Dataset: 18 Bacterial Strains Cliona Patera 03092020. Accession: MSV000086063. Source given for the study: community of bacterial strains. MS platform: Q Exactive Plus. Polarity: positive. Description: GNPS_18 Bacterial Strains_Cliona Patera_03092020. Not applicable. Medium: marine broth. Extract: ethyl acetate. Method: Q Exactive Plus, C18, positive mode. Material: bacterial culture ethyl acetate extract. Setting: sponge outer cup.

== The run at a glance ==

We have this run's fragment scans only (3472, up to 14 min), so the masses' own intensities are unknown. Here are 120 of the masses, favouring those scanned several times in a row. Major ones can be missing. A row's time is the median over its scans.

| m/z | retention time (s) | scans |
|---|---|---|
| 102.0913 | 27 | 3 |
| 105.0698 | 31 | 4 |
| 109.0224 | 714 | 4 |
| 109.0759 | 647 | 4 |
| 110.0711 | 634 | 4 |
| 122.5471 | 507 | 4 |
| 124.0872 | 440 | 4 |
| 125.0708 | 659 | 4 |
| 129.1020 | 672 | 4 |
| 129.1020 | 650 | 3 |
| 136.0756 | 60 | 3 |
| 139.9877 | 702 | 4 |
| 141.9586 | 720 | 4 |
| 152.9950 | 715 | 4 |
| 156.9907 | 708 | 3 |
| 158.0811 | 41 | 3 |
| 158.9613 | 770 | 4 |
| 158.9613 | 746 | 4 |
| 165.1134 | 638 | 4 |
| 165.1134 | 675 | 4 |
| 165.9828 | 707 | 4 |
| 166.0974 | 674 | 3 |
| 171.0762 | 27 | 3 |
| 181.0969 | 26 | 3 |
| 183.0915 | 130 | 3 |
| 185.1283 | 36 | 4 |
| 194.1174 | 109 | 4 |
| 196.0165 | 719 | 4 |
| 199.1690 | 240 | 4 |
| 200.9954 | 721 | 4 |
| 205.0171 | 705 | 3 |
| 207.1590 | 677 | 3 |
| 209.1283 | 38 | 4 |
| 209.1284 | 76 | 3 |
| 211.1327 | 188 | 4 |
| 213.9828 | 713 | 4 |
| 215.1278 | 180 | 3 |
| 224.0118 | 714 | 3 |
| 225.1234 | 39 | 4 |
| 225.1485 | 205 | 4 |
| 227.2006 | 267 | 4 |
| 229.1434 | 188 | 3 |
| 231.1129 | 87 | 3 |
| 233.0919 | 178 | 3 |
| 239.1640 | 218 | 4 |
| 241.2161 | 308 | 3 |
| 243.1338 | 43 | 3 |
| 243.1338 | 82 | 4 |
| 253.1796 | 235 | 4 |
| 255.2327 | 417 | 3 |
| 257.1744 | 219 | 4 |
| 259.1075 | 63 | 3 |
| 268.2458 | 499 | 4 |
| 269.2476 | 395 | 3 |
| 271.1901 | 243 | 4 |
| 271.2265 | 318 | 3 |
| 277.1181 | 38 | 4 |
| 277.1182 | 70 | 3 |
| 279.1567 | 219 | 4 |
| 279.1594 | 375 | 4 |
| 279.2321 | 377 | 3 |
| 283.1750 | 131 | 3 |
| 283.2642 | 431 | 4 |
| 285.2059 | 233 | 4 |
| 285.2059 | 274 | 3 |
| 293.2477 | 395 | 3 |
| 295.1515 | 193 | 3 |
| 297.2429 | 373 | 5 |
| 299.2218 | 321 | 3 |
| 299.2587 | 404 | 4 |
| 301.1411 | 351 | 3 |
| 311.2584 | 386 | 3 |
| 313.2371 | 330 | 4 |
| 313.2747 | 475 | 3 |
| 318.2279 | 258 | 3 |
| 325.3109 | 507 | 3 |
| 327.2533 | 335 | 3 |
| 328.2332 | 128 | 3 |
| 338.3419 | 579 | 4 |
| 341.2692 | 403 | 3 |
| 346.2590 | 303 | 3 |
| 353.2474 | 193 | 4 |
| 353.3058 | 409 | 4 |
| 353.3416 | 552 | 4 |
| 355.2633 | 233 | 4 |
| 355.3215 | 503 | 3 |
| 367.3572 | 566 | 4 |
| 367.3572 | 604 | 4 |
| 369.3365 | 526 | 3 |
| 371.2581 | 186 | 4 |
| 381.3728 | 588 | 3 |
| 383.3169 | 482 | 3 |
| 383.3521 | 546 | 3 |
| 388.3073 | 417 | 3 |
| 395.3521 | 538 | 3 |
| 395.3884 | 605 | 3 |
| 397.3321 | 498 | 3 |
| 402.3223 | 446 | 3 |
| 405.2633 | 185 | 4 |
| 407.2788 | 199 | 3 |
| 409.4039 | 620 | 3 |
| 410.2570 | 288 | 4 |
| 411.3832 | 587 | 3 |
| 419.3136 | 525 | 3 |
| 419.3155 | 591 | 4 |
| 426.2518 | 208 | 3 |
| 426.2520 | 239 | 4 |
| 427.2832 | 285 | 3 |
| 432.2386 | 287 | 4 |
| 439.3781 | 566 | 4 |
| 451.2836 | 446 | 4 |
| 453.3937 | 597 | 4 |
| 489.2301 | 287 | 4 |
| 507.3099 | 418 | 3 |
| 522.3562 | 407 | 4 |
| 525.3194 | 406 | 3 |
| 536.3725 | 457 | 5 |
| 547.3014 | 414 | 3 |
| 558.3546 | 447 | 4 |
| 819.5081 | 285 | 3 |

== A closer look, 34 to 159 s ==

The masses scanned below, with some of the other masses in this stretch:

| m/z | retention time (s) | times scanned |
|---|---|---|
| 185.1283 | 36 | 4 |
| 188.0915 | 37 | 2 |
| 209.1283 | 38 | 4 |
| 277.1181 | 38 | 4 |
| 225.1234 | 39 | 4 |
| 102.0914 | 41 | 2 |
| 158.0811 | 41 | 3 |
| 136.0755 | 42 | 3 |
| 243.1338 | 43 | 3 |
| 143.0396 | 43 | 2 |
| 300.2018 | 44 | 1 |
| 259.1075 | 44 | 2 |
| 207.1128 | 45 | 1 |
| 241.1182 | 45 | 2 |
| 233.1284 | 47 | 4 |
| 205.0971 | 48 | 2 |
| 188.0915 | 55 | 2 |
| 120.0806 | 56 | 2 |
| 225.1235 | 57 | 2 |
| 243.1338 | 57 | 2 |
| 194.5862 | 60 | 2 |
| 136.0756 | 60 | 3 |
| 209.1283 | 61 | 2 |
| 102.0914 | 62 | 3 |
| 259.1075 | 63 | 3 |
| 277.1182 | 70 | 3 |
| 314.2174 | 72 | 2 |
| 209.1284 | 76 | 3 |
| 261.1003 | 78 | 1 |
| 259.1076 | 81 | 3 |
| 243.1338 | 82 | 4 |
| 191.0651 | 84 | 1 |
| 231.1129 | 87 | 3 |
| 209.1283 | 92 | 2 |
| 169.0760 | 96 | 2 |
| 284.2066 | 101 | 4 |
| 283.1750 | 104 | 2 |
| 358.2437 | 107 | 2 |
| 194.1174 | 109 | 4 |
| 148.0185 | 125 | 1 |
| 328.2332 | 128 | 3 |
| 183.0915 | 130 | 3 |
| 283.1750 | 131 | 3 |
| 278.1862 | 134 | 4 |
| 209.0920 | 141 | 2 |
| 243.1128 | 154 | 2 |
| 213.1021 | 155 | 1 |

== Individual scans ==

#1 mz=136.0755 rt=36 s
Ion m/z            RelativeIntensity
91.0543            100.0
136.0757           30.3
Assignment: The ion is C8H10NO+. (p = 1.00).
Annotated peaks:
  91.0543 C7H7+ (loss of CH3NO)
  136.0757 precursor

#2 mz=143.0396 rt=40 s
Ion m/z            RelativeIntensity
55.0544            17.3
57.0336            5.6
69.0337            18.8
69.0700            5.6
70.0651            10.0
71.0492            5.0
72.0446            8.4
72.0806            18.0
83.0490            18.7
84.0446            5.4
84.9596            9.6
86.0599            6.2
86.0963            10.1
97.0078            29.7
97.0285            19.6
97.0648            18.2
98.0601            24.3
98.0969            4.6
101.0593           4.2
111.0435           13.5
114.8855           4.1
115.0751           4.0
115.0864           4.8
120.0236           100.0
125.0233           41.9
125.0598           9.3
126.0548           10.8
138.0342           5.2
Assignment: By mass alone: 84.0446 C4H6NO+, 72.0446 C3H6NO+, 70.0651 C4H8N+, 69.0700 C5H9+, 69.0337 C4H5O+. Formula: undetermined. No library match.

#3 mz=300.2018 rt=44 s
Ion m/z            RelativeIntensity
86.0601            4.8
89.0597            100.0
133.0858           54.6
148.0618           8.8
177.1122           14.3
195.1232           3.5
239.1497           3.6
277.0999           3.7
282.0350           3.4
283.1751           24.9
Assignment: [M+NH4]+ of C12H26O7: Hexaethylene glycol, OCCOCCOCCOCCOCCOCCO. (p = 0.93).
Candidates for C12H26O7 [M+NH4]+, with the chance of each:
  Hexaethylene glycol, OCCOCCOCCOCCOCCOCCO (0.93)
  not listed (0.07)
Annotated peaks:
  89.0597 C4H9O2+ (*CCOCCO)
  133.0858 C6H13O3+ (*CCOCCOCCO)
  283.1751 C12H27O7+ (loss of NH3)

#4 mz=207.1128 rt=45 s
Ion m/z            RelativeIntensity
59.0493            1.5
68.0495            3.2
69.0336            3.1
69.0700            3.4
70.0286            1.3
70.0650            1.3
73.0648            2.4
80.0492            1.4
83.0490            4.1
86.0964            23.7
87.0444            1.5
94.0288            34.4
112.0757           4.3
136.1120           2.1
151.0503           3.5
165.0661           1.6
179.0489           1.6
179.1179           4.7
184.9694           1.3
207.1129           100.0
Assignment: C11H15N2O2+; most likely C11H14N2O2 as [M+H]+. No structure assigned. (p = 0.76).
Candidates for C11H14N2O2 [M+H]+, with the chance of each:
  CC(C)CC1NC(=O)c2cccn2C1=O (0.43)
  CCC(C)C1NC(=O)c2cccn2C1=O (in silico) (0.07)
  not listed (0.50)
Annotated peaks:
  59.0493 C3H7O+
  68.0495 C4H6N+
  69.0336 C4H5O+
  69.0700 C5H9+
  73.0648 C4H9O+
  83.0490 C5H7O+
  86.0964 C5H12N+
  87.0444 C4H7O2+
  94.0288 C5H4NO+
  112.0757 C6H10NO+ (loss of C5H5NO)
  136.1120 C9H14N+ (loss of C2HNO2)
  151.0503 C7H7N2O2+ (loss of C4H8)
  165.0661 C8H9N2O2+ (loss of C3H6)
  179.1179 C10H15N2O+ (loss of CO)
  207.1129 precursor

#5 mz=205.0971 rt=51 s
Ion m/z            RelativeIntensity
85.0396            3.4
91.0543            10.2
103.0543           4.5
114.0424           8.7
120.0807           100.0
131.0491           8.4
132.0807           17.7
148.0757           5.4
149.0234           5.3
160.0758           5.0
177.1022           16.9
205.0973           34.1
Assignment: The ion is C11H13N2O2+. (p = 1.00).
Annotated peaks:
  91.0543 C7H7+
  103.0543 C8H7+
  120.0807 C8H10N+ (loss of C3H3NO2)
  131.0491 C9H7O+ (loss of C2H6N2O)
  132.0807 C9H10N+ (loss of C2H3NO2)
  148.0757 C9H10NO+ (loss of C2H3NO)
  160.0758 C10H10NO+ (loss of CH3NO)
  177.1022 C10H13N2O+ (loss of CO)
  205.0973 precursor

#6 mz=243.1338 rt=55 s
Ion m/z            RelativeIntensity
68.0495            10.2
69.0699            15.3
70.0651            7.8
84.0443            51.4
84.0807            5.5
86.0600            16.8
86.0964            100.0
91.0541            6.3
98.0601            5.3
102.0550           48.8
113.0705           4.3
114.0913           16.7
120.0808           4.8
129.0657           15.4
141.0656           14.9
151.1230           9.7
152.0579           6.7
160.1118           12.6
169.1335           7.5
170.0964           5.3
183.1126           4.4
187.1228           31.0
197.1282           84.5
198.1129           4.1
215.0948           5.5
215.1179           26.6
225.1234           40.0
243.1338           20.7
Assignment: C11H19N2O4+; most likely C11H18N2O4 as [M+H]+. No structure assigned. (p = 0.78).
Candidates for C11H18N2O4 [M+H]+, with the chance of each:
  3-(5-butan-2-yl-3,6-dioxopiperazin-2-yl)propanoic acid, CCC(C)C1NC(=O)C(CCC(=O)O)NC1=O (0.07)
  PyroglutamylIsoleucine, CCC(C)C(NC(=O)C1CCC(=O)N1)C(=O)O (0.06)
  Pyroglutamylleucine, CC(C)CC(NC(=O)C1CCC(=O)N1)C(=O)O (0.05)
  not listed (0.82)
Annotated peaks:
  68.0495 C4H6N+
  69.0699 C5H9+
  70.0651 C4H8N+
  84.0443 C4H6NO+
  84.0807 C5H10N+
  86.0600 C4H8NO+
  86.0964 C5H12N+
  91.0541 C7H7+
  98.0601 C5H8NO+
  102.0550 C4H8NO2+
  113.0705 C5H9N2O+
  114.0913 C6H12NO+
  120.0808 C8H10N+
  129.0657 C5H9N2O2+
  141.0656 C6H9N2O2+
  151.1230 C9H15N2+ (loss of C2H4O4)
  169.1335 C9H17N2O+ (loss of C2H2O3)
  183.1126 C9H15N2O2+ (loss of C2H4O2)
  197.1282 C10H17N2O2+ (loss of CH2O2)
  198.1129 C10H16NO3+ (loss of CH3NO)
  225.1234 C11H17N2O3+ (loss of H2O)
  243.1338 precursor

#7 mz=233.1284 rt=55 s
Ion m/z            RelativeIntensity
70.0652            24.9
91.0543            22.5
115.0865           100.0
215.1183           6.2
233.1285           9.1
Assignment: The ion is C13H17N2O2+. (p = 1.00).
Annotated peaks:
  70.0652 C4H8N+
  91.0543 C7H7+
  115.0865 C5H11N2O+
  215.1183 C13H15N2O+ (loss of H2O)
  233.1285 precursor

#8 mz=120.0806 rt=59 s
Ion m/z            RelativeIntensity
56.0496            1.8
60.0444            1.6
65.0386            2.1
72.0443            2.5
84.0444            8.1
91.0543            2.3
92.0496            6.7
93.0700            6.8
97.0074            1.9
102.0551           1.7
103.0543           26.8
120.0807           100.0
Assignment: The ion is C8H10N+. (p = 1.00).
Annotated peaks:
  56.0496 C3H6N+ (loss of C5H4)
  65.0386 C5H5+ (loss of C3H5N)
  91.0543 C7H7+ (loss of CH3N)
  92.0496 C6H6N+ (loss of C2H4)
  93.0700 C7H9+ (loss of HCN)
  103.0543 C8H7+ (loss of NH3)
  120.0807 precursor

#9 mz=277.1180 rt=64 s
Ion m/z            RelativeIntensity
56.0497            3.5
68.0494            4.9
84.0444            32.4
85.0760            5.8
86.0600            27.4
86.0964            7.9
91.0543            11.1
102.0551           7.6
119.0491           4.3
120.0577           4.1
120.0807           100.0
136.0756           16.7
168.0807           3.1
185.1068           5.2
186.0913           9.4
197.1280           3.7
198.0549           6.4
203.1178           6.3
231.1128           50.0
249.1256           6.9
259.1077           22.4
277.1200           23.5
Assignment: C14H17N2O4+; most likely C14H16N2O4 as [M+H]+. No structure assigned. (p = 0.79). Likely class: Carboxylic acids and derivatives.
Annotated peaks:
  68.0494 C4H6N+
  84.0444 C4H6NO+
  85.0760 C4H9N2+
  86.0600 C4H8NO+
  86.0964 C5H12N+
  91.0543 C7H7+
  102.0551 C4H8NO2+
  119.0491 C8H7O+
  120.0807 C8H10N+
  136.0756 C8H10NO+
  185.1068 C12H13N2+ (loss of C2H4O4)
  186.0913 C12H12NO+ (loss of C2H5NO3)
  198.0549 C12H8NO2+
  203.1178 C12H15N2O+ (loss of C2H2O3)
  231.1128 C13H15N2O2+ (loss of CH2O2)
  259.1077 C14H15N2O3+ (loss of H2O)
  277.1200 precursor

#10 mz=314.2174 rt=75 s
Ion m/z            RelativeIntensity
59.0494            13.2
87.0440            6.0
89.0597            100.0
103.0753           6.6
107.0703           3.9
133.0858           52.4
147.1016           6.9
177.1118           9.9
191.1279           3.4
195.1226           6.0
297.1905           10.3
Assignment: C13H32NO7+; most likely C13H28O7 as [M+NH4]+. No structure assigned. (p = 1.00). Likely class: Organooxygen compounds.
Annotated peaks:
  59.0494 C3H7O+
  87.0440 C4H7O2+
  89.0597 C4H9O2+
  103.0753 C5H11O2+
  133.0858 C6H13O3+
  147.1016 C7H15O3+
  195.1226 C8H19O5+
  297.1905 C13H29O7+ (loss of NH3)

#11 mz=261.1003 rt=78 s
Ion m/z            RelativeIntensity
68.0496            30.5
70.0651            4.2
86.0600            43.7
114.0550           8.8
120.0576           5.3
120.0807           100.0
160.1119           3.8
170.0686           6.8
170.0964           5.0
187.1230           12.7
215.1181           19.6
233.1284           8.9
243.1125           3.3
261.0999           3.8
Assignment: Mass differences fit C2H8NO4P to 120.0807. By mass alone: 120.0807 C8H10N+, 114.0550 C5H8NO2+, 86.0600 C4H8NO+, 68.0496 C4H6N+. Commonly read as 120.0807 (phenylalanine immonium), though other structures fit. Ranked ion formulas (unconfirmed): C10H18N2O4P+, score 0.15. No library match.

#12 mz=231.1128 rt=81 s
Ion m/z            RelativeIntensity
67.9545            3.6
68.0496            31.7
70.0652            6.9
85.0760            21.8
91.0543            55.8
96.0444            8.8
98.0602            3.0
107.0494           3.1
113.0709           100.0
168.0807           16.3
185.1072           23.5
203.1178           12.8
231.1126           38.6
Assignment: The ion is C13H15N2O2+. (p = 0.99).
Annotated peaks:
  68.0496 C4H6N+
  70.0652 C4H8N+
  85.0760 C4H9N2+
  91.0543 C7H7+
  96.0444 C5H6NO+
  113.0709 C5H9N2O+
  168.0807 C12H10N+ (loss of CH5NO2)
  185.1072 C12H13N2+ (loss of CH2O2)
  203.1178 C12H15N2O+ (loss of CO)
  231.1126 precursor

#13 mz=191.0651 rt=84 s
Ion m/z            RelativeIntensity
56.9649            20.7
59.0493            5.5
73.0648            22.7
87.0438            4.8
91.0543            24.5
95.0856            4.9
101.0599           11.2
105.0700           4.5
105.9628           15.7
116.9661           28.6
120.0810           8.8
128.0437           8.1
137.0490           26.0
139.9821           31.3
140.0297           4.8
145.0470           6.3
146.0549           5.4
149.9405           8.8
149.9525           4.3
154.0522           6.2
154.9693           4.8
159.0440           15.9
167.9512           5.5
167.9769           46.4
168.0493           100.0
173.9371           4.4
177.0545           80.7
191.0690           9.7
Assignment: By mass alone: 91.0543 C7H7+, 59.0493 C3H7O+. Commonly read as 91.0543 (benzyl or tropylium), though other structures fit. Formula: undetermined. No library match.

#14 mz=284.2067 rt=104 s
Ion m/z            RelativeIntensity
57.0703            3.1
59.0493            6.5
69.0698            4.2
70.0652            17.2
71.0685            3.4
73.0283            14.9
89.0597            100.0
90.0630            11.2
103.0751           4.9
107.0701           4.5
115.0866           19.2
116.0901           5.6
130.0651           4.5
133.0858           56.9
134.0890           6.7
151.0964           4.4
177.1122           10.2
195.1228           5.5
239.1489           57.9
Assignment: C12H30NO6+; most likely C12H26O6 as [M+NH4]+. No structure assigned. (p = 0.89).
Candidates for C12H26O6 [M+NH4]+, with the chance of each:
  3,6,9,12,15-Pentaoxaheptadecan-1-ol, CCOCCOCCOCCOCCOCCO (0.32)
  not listed (0.68)
Annotated peaks:
  59.0493 C3H7O+
  69.0698 C5H9+
  73.0283 C3H5O2+
  89.0597 C4H9O2+
  103.0751 C5H11O2+
  107.0701 C4H11O3+
  133.0858 C6H13O3+
  151.0964 C6H15O4+
  195.1228 C8H19O5+ (loss of C4H11NO)
  239.1489 C10H23O6+ (loss of C2H7N)

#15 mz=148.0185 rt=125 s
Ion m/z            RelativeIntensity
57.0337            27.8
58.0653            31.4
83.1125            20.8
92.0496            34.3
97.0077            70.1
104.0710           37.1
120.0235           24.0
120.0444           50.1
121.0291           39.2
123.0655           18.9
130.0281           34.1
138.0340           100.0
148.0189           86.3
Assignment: Mass differences fit CO to 120.0235. By mass alone: 57.0337 C3H5O+. Formula: undetermined. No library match.

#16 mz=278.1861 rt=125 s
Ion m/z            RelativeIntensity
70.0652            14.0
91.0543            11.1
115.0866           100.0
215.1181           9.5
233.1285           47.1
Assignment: Mass differences fit C2H7N to 233.1285. Ranked ion formulas (unconfirmed): C15H24N3O2+, score 0.87. If right, neutral C15H23N3O2, [M+H]+. Under C15H24N3O2+: peaks explained: 233.1285 C13H17N2O2+, 215.1181 C13H15N2O+, 115.0866 C5H11N2O+, 91.0543 C7H7+, 70.0652 C4H8N+. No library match.

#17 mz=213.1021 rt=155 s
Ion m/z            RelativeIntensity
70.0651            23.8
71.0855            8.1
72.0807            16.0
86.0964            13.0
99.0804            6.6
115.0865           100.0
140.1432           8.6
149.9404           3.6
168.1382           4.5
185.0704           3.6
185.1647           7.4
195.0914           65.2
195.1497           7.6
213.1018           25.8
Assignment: C13H13N2O+; most likely C13H12N2O as [M+H]+. No structure assigned.

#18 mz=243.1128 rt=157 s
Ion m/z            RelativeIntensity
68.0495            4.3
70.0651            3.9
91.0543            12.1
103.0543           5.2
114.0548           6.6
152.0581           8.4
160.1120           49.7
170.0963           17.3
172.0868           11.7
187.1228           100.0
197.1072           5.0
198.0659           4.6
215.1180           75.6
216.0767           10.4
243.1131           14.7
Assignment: The ion is C14H15N2O2+. (p = 1.00).
Annotated peaks:
  68.0495 C4H6N+
  91.0543 C7H7+
  103.0543 C8H7+
  114.0548 C5H8NO2+
  160.1120 C11H14N+ (loss of C3HNO2)
  170.0963 C12H12N+ (loss of C2H3NO2)
  187.1228 C12H15N2+ (loss of C2O2)
  197.1072 C13H13N2+ (loss of CH2O2)
  215.1180 C13H15N2O+ (loss of CO)
  243.1131 precursor

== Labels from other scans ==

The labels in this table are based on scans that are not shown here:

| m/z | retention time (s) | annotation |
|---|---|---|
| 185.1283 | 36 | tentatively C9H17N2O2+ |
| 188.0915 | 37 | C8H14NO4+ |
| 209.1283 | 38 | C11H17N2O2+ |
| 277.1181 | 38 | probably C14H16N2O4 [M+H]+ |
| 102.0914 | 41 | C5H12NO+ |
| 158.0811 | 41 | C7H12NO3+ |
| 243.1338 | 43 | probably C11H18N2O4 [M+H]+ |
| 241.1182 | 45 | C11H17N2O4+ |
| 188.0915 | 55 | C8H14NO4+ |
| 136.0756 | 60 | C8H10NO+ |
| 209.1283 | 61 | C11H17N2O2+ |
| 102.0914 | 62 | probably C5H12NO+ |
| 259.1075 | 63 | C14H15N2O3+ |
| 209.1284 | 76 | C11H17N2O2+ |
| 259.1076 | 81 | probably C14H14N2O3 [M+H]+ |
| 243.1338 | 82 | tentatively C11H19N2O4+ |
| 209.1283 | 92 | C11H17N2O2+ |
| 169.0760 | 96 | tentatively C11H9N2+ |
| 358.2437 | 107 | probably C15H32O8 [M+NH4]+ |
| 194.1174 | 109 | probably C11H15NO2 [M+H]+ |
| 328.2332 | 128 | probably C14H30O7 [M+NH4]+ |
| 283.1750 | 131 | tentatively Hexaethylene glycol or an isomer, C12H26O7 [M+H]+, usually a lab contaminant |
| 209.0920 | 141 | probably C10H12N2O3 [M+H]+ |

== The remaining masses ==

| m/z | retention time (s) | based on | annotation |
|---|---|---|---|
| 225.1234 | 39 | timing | probably [M+H-H2O]+ of the molecule that gives 243.1338 (C11H18N2O4) |
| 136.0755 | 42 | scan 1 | C8H10NO+ |
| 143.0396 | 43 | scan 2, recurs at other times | unassigned (perhaps background, or a peak's tail) |
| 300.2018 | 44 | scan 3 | Hexaethylene glycol, C12H26O7 [M+NH4]+, usually a lab contaminant |
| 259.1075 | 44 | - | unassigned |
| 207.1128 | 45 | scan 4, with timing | probably [M+H-2H2O]+ of the molecule that gives 243.1338 (C11H18N2O4) |
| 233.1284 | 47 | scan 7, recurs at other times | C13H17N2O2+ (perhaps background, or a peak's tail) |
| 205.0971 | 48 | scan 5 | C11H13N2O2+ |
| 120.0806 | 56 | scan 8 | C8H10N+ |
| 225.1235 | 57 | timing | probably [M+H-H2O]+ of the molecule that gives 243.1338 (C11H18N2O4) |
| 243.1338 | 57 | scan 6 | probably C11H18N2O4 [M+H]+ |
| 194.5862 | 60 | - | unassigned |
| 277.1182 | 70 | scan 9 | probably C14H16N2O4 [M+H]+ |
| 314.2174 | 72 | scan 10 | probably C13H28O7 [M+NH4]+ |
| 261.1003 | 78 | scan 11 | unassigned |
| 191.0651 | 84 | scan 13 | unassigned |
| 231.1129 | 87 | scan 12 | C13H15N2O2+ |
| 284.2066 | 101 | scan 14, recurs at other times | probably C12H26O6 [M+NH4]+ (perhaps background, or a peak's tail) |
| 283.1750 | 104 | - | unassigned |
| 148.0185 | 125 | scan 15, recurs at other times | unassigned (perhaps background, or a peak's tail) |
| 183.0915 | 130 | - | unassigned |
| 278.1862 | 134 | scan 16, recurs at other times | unassigned (perhaps background, or a peak's tail) |
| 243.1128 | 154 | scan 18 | C14H15N2O2+ |
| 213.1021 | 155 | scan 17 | probably C13H12N2O [M+H]+ |

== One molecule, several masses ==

- At 43 s, 3 masses probably come from one molecule, C11H18N2O4: 243.1338 [M+H]+, 225.1234 [M+H-H2O]+ and 207.1128 [M+H-2H2O]+.
- At 57 s, 2 masses probably come from one molecule, C11H18N2O4: 243.1338 [M+H]+ and 225.1235 [M+H-H2O]+.